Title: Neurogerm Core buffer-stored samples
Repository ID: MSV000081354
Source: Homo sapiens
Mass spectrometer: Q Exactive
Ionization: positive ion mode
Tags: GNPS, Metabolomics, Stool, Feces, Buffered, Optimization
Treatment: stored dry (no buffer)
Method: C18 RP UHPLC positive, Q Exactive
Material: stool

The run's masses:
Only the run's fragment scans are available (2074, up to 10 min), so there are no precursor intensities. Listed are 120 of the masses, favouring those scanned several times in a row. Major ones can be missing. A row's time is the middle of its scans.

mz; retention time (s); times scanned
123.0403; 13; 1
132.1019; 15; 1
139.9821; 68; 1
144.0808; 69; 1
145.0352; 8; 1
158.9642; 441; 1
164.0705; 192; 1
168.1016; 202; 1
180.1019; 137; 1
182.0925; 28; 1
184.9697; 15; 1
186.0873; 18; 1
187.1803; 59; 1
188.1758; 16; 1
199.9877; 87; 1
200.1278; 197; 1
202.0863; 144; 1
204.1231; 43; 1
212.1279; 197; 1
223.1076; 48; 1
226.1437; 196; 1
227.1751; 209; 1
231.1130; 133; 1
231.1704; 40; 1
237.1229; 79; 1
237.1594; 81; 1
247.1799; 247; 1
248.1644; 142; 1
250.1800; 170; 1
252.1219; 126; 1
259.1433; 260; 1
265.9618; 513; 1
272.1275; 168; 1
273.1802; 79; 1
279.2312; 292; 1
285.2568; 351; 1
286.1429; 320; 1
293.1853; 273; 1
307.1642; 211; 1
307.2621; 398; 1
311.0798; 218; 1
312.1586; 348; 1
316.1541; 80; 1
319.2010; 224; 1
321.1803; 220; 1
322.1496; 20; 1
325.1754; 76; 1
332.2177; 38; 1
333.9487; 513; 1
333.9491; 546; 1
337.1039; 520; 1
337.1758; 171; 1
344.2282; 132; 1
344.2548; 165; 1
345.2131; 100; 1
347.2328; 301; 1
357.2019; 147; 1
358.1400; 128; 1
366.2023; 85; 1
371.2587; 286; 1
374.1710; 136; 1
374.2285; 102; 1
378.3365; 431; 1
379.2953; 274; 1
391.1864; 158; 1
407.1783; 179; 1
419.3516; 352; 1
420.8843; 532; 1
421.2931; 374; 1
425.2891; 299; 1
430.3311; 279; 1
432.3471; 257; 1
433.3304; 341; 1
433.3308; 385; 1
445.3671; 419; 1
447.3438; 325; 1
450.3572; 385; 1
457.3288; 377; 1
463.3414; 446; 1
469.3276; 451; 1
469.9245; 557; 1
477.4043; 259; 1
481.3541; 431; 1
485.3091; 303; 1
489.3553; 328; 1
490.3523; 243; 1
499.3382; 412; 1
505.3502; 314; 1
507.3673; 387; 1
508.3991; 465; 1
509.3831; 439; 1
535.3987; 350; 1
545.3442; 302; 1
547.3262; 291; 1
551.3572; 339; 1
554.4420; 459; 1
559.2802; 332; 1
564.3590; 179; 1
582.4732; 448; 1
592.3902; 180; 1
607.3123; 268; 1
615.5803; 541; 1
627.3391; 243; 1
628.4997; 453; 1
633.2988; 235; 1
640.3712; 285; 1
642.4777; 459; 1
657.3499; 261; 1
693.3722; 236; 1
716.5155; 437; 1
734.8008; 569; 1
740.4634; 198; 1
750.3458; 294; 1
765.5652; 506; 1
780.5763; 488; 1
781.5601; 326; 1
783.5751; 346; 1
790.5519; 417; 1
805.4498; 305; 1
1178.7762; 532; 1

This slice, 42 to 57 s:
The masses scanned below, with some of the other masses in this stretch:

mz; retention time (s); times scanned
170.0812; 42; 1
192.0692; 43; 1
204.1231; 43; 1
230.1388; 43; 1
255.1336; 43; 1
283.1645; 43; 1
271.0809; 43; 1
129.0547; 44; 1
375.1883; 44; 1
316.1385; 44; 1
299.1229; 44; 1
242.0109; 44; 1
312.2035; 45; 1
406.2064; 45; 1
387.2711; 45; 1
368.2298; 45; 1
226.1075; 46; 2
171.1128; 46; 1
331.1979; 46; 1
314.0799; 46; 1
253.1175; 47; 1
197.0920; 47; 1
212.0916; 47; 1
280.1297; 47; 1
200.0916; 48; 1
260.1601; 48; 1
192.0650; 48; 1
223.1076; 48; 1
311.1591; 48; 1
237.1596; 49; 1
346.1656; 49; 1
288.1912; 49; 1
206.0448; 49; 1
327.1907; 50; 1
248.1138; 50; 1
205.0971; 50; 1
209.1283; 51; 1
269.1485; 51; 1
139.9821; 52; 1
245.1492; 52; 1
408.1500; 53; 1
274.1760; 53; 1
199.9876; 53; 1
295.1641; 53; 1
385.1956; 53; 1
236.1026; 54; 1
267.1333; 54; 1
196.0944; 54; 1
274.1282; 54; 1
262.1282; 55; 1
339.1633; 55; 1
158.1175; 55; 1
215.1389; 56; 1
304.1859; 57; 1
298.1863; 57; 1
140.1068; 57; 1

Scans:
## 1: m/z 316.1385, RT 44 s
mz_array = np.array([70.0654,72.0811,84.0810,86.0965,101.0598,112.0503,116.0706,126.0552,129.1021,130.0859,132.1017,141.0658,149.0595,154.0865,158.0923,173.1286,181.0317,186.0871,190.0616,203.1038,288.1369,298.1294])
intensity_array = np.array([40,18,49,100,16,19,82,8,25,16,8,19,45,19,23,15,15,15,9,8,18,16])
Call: Mass differences fit H2O to 298.1294, C6H10O5 to 154.0865. Low-mass fragments fit 173.1286 C8H17N2O2+, 158.0923 C6H12N3O2+, 154.0865 C8H12NO2+, 141.0658 C6H9N2O2+, 126.0552 C6H8NO2+, 116.0706 C5H10NO2+, 112.0503 C4H6N3O+, 101.0598 C5H9O2+, 86.0965 C5H12N+, 84.0810 C5H10N+, 72.0811 C4H10N+, 70.0654 C4H8N+. Ranked ion formulas (unconfirmed): C15H18N5O3+ 0.26. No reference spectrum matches.

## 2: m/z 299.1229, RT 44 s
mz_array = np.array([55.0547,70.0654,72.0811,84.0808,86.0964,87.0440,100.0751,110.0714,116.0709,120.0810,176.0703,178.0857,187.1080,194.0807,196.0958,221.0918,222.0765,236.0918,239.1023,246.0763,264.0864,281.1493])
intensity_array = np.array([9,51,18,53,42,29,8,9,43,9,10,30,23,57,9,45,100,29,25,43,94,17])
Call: Ion formula probably C13H19N2O6+.
Peaks:
55.0547: C4H7+
70.0654: C4H8N+
72.0811: C4H10N+
84.0808: C5H10N+
86.0964: C5H12N+
87.0440: C4H7O2+
100.0751: C5H10NO+
116.0709: C5H10NO2+
120.0810: C8H10N+
176.0703: C10H10NO2+
178.0857: C10H12NO2+
187.1080: C8H15N2O3+
194.0807: C10H12NO3+
196.0958: C10H14NO3+
221.0918: C11H13N2O3+ (C2H6O3 lost)
222.0765: C11H12NO4+ (C2H7NO2 lost)
236.0918: C12H14NO4+ (CH5NO2 lost)
239.1023: C11H15N2O4+ (C2H4O2 lost)
246.0763: C13H12NO4+ (2 H2O + NH3 lost)
264.0864: C13H14NO5+ (H2O + NH3 lost)
Possible structures for C13H15NO6 [M+NH4]+ (probability):
O=C(O)CCc1cc(O)c2n(c1=O)C(C(=O)O)CCC2, p=16%
other, p=84%

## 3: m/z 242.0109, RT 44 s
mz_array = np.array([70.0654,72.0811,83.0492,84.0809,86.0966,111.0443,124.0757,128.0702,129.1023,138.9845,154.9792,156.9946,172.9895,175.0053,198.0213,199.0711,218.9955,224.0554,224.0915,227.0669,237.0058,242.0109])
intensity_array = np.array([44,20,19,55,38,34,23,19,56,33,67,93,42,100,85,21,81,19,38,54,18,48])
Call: Probably not a sample metabolite as such: iron adduct ion, FeC8H12NO4+.

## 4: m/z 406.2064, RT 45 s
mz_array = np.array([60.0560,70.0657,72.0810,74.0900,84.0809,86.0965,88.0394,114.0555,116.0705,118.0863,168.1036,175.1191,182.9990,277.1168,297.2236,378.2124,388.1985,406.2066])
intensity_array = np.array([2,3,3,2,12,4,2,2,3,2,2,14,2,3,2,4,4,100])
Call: Mass differences fit CO to 378.2124. Low-mass fragments fit 118.0863 C5H12NO2+, 116.0705 C5H10NO2+, 114.0555 C5H8NO2+, 88.0394 C3H6NO2+, 86.0965 C5H12N+, 84.0809 C5H10N+, 72.0810 C4H10N+, 70.0657 C4H8N+. Formula: undetermined. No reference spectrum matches.

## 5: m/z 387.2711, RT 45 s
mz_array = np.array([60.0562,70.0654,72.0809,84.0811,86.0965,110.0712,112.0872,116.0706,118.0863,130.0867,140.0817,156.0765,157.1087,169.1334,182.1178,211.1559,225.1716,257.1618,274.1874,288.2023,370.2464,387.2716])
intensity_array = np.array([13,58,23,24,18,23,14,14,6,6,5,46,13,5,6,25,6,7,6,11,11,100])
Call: C17H35N6O4+; most likely C17H34N6O4 as [M+H]+. No structure assigned.
Peaks:
70.0654: C4H8N+
72.0809: C4H10N+
84.0811: C5H10N+
86.0965: C5H12N+
110.0712: C5H8N3+
112.0872: C5H10N3+
116.0706: C5H10NO2+
118.0863: C5H12NO2+
130.0867: C6H12NO2+
140.0817: C6H10N3O+
156.0765: C6H10N3O2+
157.1087: C6H13N4O+
169.1334: C9H17N2O+
182.1178: C10H16NO2+
211.1559: C10H19N4O+
225.1716: C11H21N4O+
257.1618: C11H21N4O3+
274.1874: C11H24N5O3+
288.2023: C12H26N5O3+ (C5H9NO lost)
370.2464: C17H32N5O4+ (NH3 lost)
387.2716: precursor

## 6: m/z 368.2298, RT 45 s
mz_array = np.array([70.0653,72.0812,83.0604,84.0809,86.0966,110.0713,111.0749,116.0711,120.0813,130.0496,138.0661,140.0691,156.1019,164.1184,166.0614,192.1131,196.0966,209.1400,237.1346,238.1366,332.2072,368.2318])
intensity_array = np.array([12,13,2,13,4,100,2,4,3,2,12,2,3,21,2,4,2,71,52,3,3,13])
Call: C17H30N5O4+; most likely C17H29N5O4 as [M+H]+. No structure assigned.
Peaks:
70.0653: C4H8N+
72.0812: C4H10N+
84.0809: C5H10N+
110.0713: C5H8N3+
116.0711: C5H10NO2+
138.0661: C6H8N3O+
164.1184: C9H14N3+
209.1400: C10H17N4O+
237.1346: C11H17N4O2+
368.2318: precursor
Possible structures for C17H29N5O4 [M+H]+ (probability):
CCC(C)C(NC(=O)C(NC(=O)C(N)Cc1cnc[nH]1)C(C)C)C(=O)O, p=17%
CC(C)CC(NC(=O)C(NC(=O)C(N)Cc1cnc[nH]1)C(C)C)C(=O)O, p=6%
other, p=77%

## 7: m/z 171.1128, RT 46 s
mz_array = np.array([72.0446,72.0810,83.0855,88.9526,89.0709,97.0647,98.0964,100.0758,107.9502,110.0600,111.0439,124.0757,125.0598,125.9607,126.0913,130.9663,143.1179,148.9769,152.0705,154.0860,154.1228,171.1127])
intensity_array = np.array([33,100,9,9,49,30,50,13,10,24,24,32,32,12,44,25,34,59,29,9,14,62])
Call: C8H15N2O2+; most likely C8H14N2O2 as [M+H]+. No structure assigned.
Peaks:
72.0446: C3H6NO+ (C5H9NO lost)
72.0810: C4H10N+ (C4H5NO2 lost)
83.0855: C6H11+ (C2H4N2O2 lost)
89.0709: C3H9N2O+ (C5H6O lost)
97.0647: C6H9O+ (C2H6N2O lost)
98.0964: C6H12N+ (C2H3NO2 lost)
100.0758: C5H10NO+ (C3H5NO lost)
110.0600: C6H8NO+ (C2H7NO lost)
111.0439: C6H7O2+ (C2H8N2 lost)
124.0757: C7H10NO+ (CH5NO lost)
125.0598: C7H9O2+ (CH6N2 lost)
126.0913: C7H12NO+ (CH3NO lost)
143.1179: C7H15N2O+ (CO lost)
154.0860: C8H12NO2+ (NH3 lost)
171.1127: precursor
Possible structures for C8H14N2O2 [M+H]+ (probability):
2-methyl-5-propan-2-yl-2,5-dihydropyrazine-3,6-diol, CC1N=C(O)C(C(C)C)N=C1O, p=48%
other, p=52%

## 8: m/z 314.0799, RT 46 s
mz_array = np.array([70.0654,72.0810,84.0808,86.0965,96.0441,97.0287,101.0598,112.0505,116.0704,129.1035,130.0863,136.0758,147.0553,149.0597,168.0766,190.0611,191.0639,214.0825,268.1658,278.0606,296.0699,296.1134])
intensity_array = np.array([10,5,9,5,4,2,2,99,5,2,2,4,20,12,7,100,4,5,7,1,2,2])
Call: C12H16N3O5S+; most likely C12H15N3O5S as [M+H]+. No structure assigned.
Peaks:
70.0654: C4H8N+
72.0810: C4H10N+
84.0808: C5H10N+
86.0965: C5H12N+
96.0441: C5H6NO+
112.0505: C4H6N3O+
116.0704: C5H10NO2+
136.0758: C8H10NO+
147.0553: C8H7N2O+
149.0597: C9H9O2+
168.0766: C7H10N3O2+
190.0611: C9H8N3O2+
214.0825: C8H12N3O4+ (C4H4OS lost)
Possible structures for C12H15N3O5S [M+H]+ (probability):
CC(=O)Nc1ccn(C2CSC(COC(C)=O)O2)c(=O)n1, p=20%
other, p=80%

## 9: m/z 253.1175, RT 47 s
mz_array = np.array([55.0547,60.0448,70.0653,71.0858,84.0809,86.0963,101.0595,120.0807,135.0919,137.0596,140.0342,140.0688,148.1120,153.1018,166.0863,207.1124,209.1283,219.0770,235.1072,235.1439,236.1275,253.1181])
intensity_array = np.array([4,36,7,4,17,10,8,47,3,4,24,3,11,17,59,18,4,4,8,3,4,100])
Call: C12H16N2O4, [M+H]+: Ser-phe or an isomer (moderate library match). NC(CO)C(=O)NC(Cc1ccccc1)C(=O)O.
Peaks:
60.0448: C2H6NO+
70.0653: C4H8N+
71.0858: C5H11+
84.0809: C5H10N+
86.0963: C5H12N+
120.0807: C8H10N+
166.0863: C9H12NO2+ (C3H5NO2 lost)
207.1124: C11H15N2O2+ (CH2O2 lost)
235.1072: C12H15N2O3+ (H2O lost)
253.1181: precursor

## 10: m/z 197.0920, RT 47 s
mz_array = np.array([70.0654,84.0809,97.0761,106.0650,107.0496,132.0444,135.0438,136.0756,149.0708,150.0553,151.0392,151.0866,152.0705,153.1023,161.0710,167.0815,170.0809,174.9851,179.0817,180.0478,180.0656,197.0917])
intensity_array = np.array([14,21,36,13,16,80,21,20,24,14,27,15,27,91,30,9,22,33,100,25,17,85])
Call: The ion is C9H13N2O3+.
Peaks:
70.0654: C4H8N+
84.0809: C5H10N+
97.0761: C5H9N2+
106.0650: C7H8N+ (C2H5NO3 lost)
107.0496: C7H7O+ (C2H6N2O2 lost)
132.0444: C8H6NO+
135.0438: C8H7O2+ (CH6N2O lost)
136.0756: C8H10NO+ (CH3NO2 lost)
149.0708: C8H9N2O+ (CH4O2 lost)
150.0553: C8H8NO2+ (CH5NO lost)
151.0392: C8H7O3+ (CH6N2 lost)
151.0866: C8H11N2O+ (CH2O2 lost)
152.0705: C8H10NO2+ (CH3NO lost)
153.1023: C8H13N2O+ (CO2 lost)
161.0710: C9H9N2O+ (2 H2O lost)
167.0815: C8H11N2O2+ (CH2O lost)
170.0809: C8H12NO3+ (HCN lost)
179.0817: C9H11N2O2+ (H2O lost)
180.0656: C9H10NO3+ (NH3 lost)
197.0917: precursor

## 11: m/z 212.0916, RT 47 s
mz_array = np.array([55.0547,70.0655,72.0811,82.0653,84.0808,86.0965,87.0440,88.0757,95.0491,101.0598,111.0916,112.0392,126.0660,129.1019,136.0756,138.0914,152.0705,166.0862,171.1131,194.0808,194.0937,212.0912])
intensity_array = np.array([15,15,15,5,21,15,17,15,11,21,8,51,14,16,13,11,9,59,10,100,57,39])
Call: C10H14NO4+; most likely C10H13NO4 as [M+H]+. No structure assigned.
Peaks:
55.0547: C4H7+
70.0655: C4H8N+
72.0811: C4H10N+
82.0653: C5H8N+
84.0808: C5H10N+
87.0440: C4H7O2+
88.0757: C4H10NO+
95.0491: C6H7O+
101.0598: C5H9O2+
112.0392: C5H6NO2+
136.0756: C8H10NO+ (C2H4O3 lost)
138.0914: C8H12NO+ (C2H2O3 lost)
152.0705: C8H10NO2+ (C2H4O2 lost)
166.0862: C9H12NO2+ (CH2O2 lost)
194.0808: C10H12NO3+ (H2O lost)
212.0912: precursor

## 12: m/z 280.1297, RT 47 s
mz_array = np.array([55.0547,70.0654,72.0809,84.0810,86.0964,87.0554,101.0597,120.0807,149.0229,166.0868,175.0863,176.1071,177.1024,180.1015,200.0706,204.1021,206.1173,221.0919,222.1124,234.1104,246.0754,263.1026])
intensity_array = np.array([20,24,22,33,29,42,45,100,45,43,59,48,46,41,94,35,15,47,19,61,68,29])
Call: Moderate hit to asparaginyl-phenylalanine, NC(=O)CC(N)C(=O)NC(Cc1ccccc1)C(=O)O; C13H17N3O4 as [M+H]+. The formula is firmer than the structure. (Carboxylic acids and derivatives).
Peaks:
70.0654: C4H8N+
72.0809: C4H10N+
84.0810: C5H10N+
86.0964: C5H12N+
87.0554: C3H7N2O+
120.0807: C8H10N+
149.0229: C8H5O3+
166.0868: C9H12NO2+
175.0863: C10H11N2O+
177.1024: C10H13N2O+
200.0706: C12H10NO2+
221.0919: C11H13N2O3+ (C2H5NO lost)
263.1026: C13H15N2O4+ (NH3 lost)

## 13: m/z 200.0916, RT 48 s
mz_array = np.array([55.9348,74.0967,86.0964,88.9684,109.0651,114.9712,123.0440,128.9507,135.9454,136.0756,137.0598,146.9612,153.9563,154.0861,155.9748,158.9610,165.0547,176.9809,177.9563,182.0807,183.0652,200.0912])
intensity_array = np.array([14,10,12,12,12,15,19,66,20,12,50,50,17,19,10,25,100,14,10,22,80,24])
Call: The ion is C9H14NO4+.
Peaks:
109.0651: C7H9O+ (C2H5NO3 lost)
123.0440: C7H7O2+ (C2H7NO2 lost)
137.0598: C8H9O2+ (CH5NO2 lost)
154.0861: C8H12NO2+ (CH2O2 lost)
165.0547: C9H9O3+ (H2O + NH3 lost)
182.0807: C9H12NO3+ (H2O lost)
183.0652: C9H11O4+ (NH3 lost)
200.0912: precursor

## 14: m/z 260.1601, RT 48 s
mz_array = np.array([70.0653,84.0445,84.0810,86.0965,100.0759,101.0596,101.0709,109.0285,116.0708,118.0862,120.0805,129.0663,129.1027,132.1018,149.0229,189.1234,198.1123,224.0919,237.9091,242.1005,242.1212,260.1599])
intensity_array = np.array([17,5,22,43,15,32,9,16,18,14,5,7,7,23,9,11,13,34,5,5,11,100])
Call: The ion is C11H22N3O4+. Likely class: Carboxylic acids and derivatives.
Peaks:
70.0653: C4H8N+
84.0445: C4H6NO+
84.0810: C5H10N+
86.0965: C5H12N+
100.0759: C5H10NO+
101.0596: C5H9O2+
101.0709: C4H9N2O+
109.0285: C6H5O2+
116.0708: C5H10NO2+
118.0862: C5H12NO2+
120.0805: C8H10N+
129.0663: C5H9N2O2+
129.1027: C6H13N2O+
132.1018: C6H14NO2+
189.1234: C8H17N2O3+ (C3H5NO lost)
198.1123: C10H16NO3+ (CH6N2O lost)
260.1599: precursor
Possible structures for C11H21N3O4 [M+H]+ (probability):
Ala-Gly-Ile, CCC(C)C(NC(=O)CNC(=O)C(C)N)C(=O)O, p=6%
Gly-Ala-Ile, CCC(C)C(NC(=O)C(C)NC(=O)CN)C(=O)O, p=4%
other, p=90%

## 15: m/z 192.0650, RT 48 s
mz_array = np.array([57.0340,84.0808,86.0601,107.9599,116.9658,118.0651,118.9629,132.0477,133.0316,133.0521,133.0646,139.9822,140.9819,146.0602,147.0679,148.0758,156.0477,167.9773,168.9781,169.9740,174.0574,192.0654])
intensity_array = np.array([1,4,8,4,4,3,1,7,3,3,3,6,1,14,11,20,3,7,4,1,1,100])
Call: C10H10NO3+; most likely C10H9NO3 as [M+H]+. No structure assigned.
Peaks:
57.0340: C3H5O+
118.0651: C8H8N+ (C2H2O3 lost)
133.0646: C9H9O+ (CHNO2 lost)
146.0602: C9H8NO+ (CH2O2 lost)
147.0679: C9H9NO+•
148.0758: C9H10NO+ (CO2 lost)
192.0654: precursor

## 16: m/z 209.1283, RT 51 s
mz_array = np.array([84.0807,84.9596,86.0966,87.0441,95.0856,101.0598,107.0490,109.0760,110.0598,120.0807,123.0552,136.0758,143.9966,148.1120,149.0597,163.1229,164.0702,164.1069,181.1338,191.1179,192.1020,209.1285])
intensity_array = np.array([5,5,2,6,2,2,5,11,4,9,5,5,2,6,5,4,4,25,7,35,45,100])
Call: The ion is C11H17N2O2+.
Peaks:
84.0807: C5H10N+
86.0966: C5H12N+
87.0441: C4H7O2+
95.0856: C7H11+
101.0598: C5H9O2+
107.0490: C7H7O+
109.0760: C6H9N2+
110.0598: C6H8NO+ (C5H9NO lost)
120.0807: C8H10N+ (C3H7NO2 lost)
123.0552: C6H7N2O+ (C5H10O lost)
136.0758: C8H10NO+ (C3H7NO lost)
148.1120: C10H14N+ (CH3NO2 lost)
149.0597: C9H9O2+ (C2H8N2 lost)
163.1229: C10H15N2+ (CH2O2 lost)
164.0702: C9H10NO2+ (C2H7N lost)
164.1069: C10H14NO+ (CH3NO lost)
181.1338: C10H17N2O+ (CO lost)
191.1179: C11H15N2O+ (H2O lost)
192.1020: C11H14NO2+ (NH3 lost)
209.1285: precursor

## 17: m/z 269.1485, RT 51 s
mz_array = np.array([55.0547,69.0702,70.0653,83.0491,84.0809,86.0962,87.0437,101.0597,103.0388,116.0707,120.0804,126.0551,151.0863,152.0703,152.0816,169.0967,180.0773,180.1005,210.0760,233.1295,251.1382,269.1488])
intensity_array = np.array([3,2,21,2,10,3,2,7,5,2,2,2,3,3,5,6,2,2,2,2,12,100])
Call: Mass differences fit H2O to 251.1382. Ranked ion formulas (unconfirmed): C13H21N2O4+ 0.81. Top candidate: [M+H]+ of C13H20N2O4. Under C13H21N2O4+: peaks explained: 251.1382 C13H19N2O3+, 233.1295 C13H17N2O2+, 210.0760 C10H12NO4+, 169.0967 C8H13N2O2+, 152.0703 C8H10NO2+, 151.0863 C8H11N2O+, 126.0551 C6H8NO2+, 120.0804 C8H10N+, 116.0707 C5H10NO2+, 103.0388 C4H7O3+, 101.0597 C5H9O2+, 87.0437 C4H7O2+, 86.0962 C5H12N+, 84.0809 C5H10N+, 83.0491 C5H7O+, 70.0653 C4H8N+, 69.0702 C5H9+, 55.0547 C4H7+. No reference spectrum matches.

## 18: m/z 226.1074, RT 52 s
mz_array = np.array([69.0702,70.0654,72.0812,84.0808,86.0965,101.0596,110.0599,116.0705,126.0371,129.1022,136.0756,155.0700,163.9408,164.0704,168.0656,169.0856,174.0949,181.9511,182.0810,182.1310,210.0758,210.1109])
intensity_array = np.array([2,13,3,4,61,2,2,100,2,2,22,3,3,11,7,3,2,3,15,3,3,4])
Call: The ion is C11H16NO4+. Likely class: Carboxylic acids and derivatives.
Peaks:
70.0654: C4H8N+
84.0808: C5H10N+
86.0965: C5H12N+
116.0705: C5H10NO2+
136.0756: C8H10NO+ (C3H6O3 lost)
164.0704: C9H10NO2+ (C2H6O2 lost)
168.0656: C8H10NO3+ (C3H6O lost)
182.0810: C9H12NO3+ (C2H4O lost)

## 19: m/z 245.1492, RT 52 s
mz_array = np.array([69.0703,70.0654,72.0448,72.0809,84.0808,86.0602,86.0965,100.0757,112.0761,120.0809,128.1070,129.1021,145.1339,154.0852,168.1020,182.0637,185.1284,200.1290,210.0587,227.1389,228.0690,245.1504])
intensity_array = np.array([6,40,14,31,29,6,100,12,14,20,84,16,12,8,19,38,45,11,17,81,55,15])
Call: C11H21N2O4+; most likely C11H20N2O4 as [M+H]+. No structure assigned. Likely class: Fatty Acyls.
Peaks:
69.0703: C5H9+
70.0654: C4H8N+
72.0448: C3H6NO+
72.0809: C4H10N+
84.0808: C5H10N+
86.0602: C4H8NO+
86.0965: C5H12N+
100.0757: C5H10NO+
112.0761: C6H10NO+
120.0809: C8H10N+
128.1070: C7H14NO+
129.1021: C6H13N2O+
145.1339: C7H17N2O+
168.1020: C9H14NO2+ (C2H7NO2 lost)
185.1284: C9H17N2O2+ (C2H4O2 lost)
200.1290: C10H18NO3+ (CH3NO lost)
227.1389: C11H19N2O3+ (H2O lost)
245.1504: precursor
Possible structures for C11H20N2O4 [M+H]+ (probability):
CC(=O)NCCCCCNC(=O)CCC(=O)O (in silico), p=22%
other, p=78%

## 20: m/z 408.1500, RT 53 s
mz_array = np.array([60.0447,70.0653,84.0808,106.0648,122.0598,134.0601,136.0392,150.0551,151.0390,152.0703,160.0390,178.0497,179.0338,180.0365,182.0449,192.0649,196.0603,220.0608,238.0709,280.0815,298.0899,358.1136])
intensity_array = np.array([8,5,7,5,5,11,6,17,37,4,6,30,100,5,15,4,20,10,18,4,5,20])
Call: The ion is C16H26NO11+. Likely class: Organooxygen compounds.
Peaks:
60.0447: C2H6NO+
70.0653: C4H8N+
84.0808: C5H10N+
106.0648: C7H8N+
122.0598: C7H8NO+
134.0601: C8H8NO+
136.0392: C7H6NO2+
150.0551: C8H8NO2+
151.0390: C8H7O3+
160.0390: C9H6NO2+
178.0497: C9H8NO3+
179.0338: C9H7O4+
182.0449: C8H8NO4+
192.0649: C10H10NO3+
196.0603: C9H10NO4+
220.0608: C11H10NO4+
358.1136: C15H20NO9+

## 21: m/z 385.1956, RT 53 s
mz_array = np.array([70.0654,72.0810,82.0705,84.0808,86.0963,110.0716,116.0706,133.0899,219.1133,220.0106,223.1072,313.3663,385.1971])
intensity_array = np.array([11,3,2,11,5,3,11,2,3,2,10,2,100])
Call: Low-mass fragments fit 116.0706 C5H10NO2+, 86.0963 C5H12N+, 84.0808 C5H10N+, 72.0810 C4H10N+, 70.0654 C4H8N+. Ranked ion formulas (unconfirmed): C18H29N2O7+ 0.22. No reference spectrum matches.

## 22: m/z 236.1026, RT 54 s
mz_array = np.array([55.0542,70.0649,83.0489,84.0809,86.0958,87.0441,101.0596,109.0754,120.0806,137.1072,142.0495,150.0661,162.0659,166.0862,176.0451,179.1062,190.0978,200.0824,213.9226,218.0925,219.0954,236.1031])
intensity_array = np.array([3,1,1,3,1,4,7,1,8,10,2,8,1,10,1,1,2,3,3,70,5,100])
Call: C11H14N3O3+; most likely C11H13N3O3 as [M+H]+. No structure assigned.
Peaks:
55.0542: C4H7+
84.0809: C5H10N+
87.0441: C4H7O2+
101.0596: C5H9O2+
120.0806: C8H10N+
137.1072: C8H13N2+ (C3HNO3 lost)
150.0661: C7H8N3O+ (C4H6O2 lost)
166.0862: C9H12NO2+ (C2H2N2O lost)
218.0925: C11H12N3O2+ (H2O lost)
236.1031: precursor
Possible structures for C11H13N3O3 [M+H]+ (probability):
4-[(2-oxo-1,3-dihydrobenzimidazol-5-yl)amino]butanoic acid, O=C(O)CCCNc1ccc2[nH]c(=O)[nH]c2c1, p=37%
other, p=63%

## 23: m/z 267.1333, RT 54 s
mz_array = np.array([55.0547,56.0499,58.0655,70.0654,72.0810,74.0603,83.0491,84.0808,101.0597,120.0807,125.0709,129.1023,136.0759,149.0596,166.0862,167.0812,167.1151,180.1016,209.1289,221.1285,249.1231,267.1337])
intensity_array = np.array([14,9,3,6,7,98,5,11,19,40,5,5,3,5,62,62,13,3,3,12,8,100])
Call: Level 3: C13H18N2O4 | [M+H]+ | H-Thr-Phe-OH or isomer | O=C(O)C(Cc1ccccc1)NC(=O)C(N)C(C)O. (Organic acids and derivatives > Carboxylic acids and derivatives).
Peaks:
56.0499: C3H6N+
58.0655: C3H8N+
70.0654: C4H8N+
72.0810: C4H10N+
74.0603: C3H8NO+
84.0808: C5H10N+
120.0807: C8H10N+
129.1023: C6H13N2O+
136.0759: C8H10NO+
149.0596: C9H9O2+
166.0862: C9H12NO2+
221.1285: C12H17N2O2+ (CH2O2 lost)
249.1231: C13H17N2O3+ (H2O lost)
267.1337: precursor

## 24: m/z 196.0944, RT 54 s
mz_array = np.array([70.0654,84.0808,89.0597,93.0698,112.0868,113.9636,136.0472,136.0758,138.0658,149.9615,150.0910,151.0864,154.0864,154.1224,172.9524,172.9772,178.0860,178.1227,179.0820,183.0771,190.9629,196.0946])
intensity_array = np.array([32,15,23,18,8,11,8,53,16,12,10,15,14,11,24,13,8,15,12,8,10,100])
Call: Ion formula probably C8H15NNaO3+. The call may need more than this one scan.
Peaks:
70.0654: C4H8N+
84.0808: C5H10N+
89.0597: C4H9O2+
93.0698: C7H9+
136.0758: C8H10NO+
154.0864: C8H12NO2+
196.0946: precursor
Possible structures for C8H15NO3 [M+Na]+ (probability):
N-acetyl-l-leucine, CC(=O)NC(CC(C)C)C(=O)O, p=22%
N-Acetyl-allo-isoleucine, CCC(C)C(NC(C)=O)C(=O)O, p=10%
other, p=68%

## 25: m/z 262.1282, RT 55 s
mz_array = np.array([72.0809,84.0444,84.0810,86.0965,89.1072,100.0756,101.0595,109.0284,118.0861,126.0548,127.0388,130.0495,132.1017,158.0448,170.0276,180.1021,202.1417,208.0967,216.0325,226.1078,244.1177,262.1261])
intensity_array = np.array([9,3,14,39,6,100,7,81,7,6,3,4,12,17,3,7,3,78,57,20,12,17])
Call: C11H20NO6+; most likely C11H19NO6 as [M+H]+. No structure assigned.
Peaks:
72.0809: C4H10N+
84.0810: C5H10N+
86.0965: C5H12N+
100.0756: C5H10NO+
101.0595: C5H9O2+
109.0284: C6H5O2+
118.0861: C5H12NO2+
126.0548: C6H8NO2+
132.1017: C6H14NO2+
158.0448: C6H8NO4+
180.1021: C10H14NO2+
208.0967: C11H14NO3+ (3 H2O lost)
226.1078: C11H16NO4+ (2 H2O lost)
244.1177: C11H18NO5+ (H2O lost)
262.1261: precursor
Possible structures for C11H19NO6 [M+H]+ (probability):
CC(O)(CC(=O)O)CC(=O)NCCCCC(=O)O (in silico), p=14%
other, p=86%

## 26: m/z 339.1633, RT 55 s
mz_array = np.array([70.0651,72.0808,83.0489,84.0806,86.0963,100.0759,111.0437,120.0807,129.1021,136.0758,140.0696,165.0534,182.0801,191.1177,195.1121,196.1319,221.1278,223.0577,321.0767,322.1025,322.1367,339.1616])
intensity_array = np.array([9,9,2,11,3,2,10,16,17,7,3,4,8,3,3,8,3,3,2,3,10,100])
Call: Mass differences fit NH3 to 322.1367. Low-mass fragments fit 136.0758 C8H10NO+, 120.0807 C8H10N+, 100.0759 C5H10NO+, 86.0963 C5H12N+, 84.0806 C5H10N+, 72.0808 C4H10N+, 70.0651 C4H8N+. Formula: undetermined. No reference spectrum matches.

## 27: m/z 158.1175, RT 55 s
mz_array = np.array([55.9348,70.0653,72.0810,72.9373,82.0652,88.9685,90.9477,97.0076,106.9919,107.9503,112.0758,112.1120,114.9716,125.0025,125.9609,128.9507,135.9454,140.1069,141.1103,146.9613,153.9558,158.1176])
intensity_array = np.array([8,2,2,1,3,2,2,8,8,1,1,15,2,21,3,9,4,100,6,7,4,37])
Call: The ion is C8H16NO2+.
Peaks:
112.1120: C7H14N+ (CH2O2 lost)
140.1069: C8H14NO+ (H2O lost)
158.1176: precursor

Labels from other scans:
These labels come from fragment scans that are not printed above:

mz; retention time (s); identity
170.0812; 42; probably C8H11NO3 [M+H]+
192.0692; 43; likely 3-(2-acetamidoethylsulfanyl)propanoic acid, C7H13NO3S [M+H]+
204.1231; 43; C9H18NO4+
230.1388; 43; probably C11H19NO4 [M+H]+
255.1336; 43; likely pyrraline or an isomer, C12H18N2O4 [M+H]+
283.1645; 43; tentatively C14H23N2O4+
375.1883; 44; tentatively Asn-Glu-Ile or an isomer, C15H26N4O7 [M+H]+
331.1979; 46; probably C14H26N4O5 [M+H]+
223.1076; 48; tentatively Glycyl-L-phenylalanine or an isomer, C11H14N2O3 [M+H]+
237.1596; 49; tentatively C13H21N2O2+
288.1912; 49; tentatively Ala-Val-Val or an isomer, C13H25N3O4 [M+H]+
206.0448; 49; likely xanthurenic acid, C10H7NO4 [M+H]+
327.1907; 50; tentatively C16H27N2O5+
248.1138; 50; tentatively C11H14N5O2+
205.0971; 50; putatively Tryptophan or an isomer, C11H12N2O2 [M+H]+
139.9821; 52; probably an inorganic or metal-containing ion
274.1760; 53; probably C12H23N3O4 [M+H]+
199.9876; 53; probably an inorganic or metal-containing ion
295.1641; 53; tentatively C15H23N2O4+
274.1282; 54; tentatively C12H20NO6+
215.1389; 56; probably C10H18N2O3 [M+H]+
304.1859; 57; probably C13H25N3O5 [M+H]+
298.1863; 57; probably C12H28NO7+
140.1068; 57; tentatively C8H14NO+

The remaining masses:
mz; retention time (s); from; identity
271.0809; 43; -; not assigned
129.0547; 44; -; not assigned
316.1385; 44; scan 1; not assigned
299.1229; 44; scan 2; tentatively C13H19N2O6+
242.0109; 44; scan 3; probably an iron adduct ion
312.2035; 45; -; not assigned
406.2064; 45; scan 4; not assigned
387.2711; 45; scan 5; probably C17H34N6O4 [M+H]+
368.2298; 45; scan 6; probably C17H29N5O4 [M+H]+
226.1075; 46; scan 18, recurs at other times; C11H16NO4+ (perhaps background, or a peak's tail)
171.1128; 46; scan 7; probably C8H14N2O2 [M+H]+
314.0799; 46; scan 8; probably C12H15N3O5S [M+H]+
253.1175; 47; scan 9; tentatively Ser-phe or an isomer, C12H16N2O4 [M+H]+
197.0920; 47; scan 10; C9H13N2O3+
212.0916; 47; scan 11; probably C10H13NO4 [M+H]+
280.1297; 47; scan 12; tentatively asparaginyl-phenylalanine or an isomer, C13H17N3O4 [M+H]+
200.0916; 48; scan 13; C9H14NO4+
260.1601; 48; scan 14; C11H22N3O4+
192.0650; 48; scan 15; probably C10H9NO3 [M+H]+
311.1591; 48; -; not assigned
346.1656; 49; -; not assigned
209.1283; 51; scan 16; C11H17N2O2+
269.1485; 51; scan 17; not assigned
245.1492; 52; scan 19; probably C11H20N2O4 [M+H]+
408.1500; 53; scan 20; C16H26NO11+
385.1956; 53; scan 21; not assigned
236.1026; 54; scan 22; probably C11H13N3O3 [M+H]+
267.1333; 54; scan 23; tentatively H-Thr-Phe-OH or an isomer, C13H18N2O4 [M+H]+
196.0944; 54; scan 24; tentatively C8H15NNaO3+
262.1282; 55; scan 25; probably C11H19NO6 [M+H]+
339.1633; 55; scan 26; not assigned
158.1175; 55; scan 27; C8H16NO2+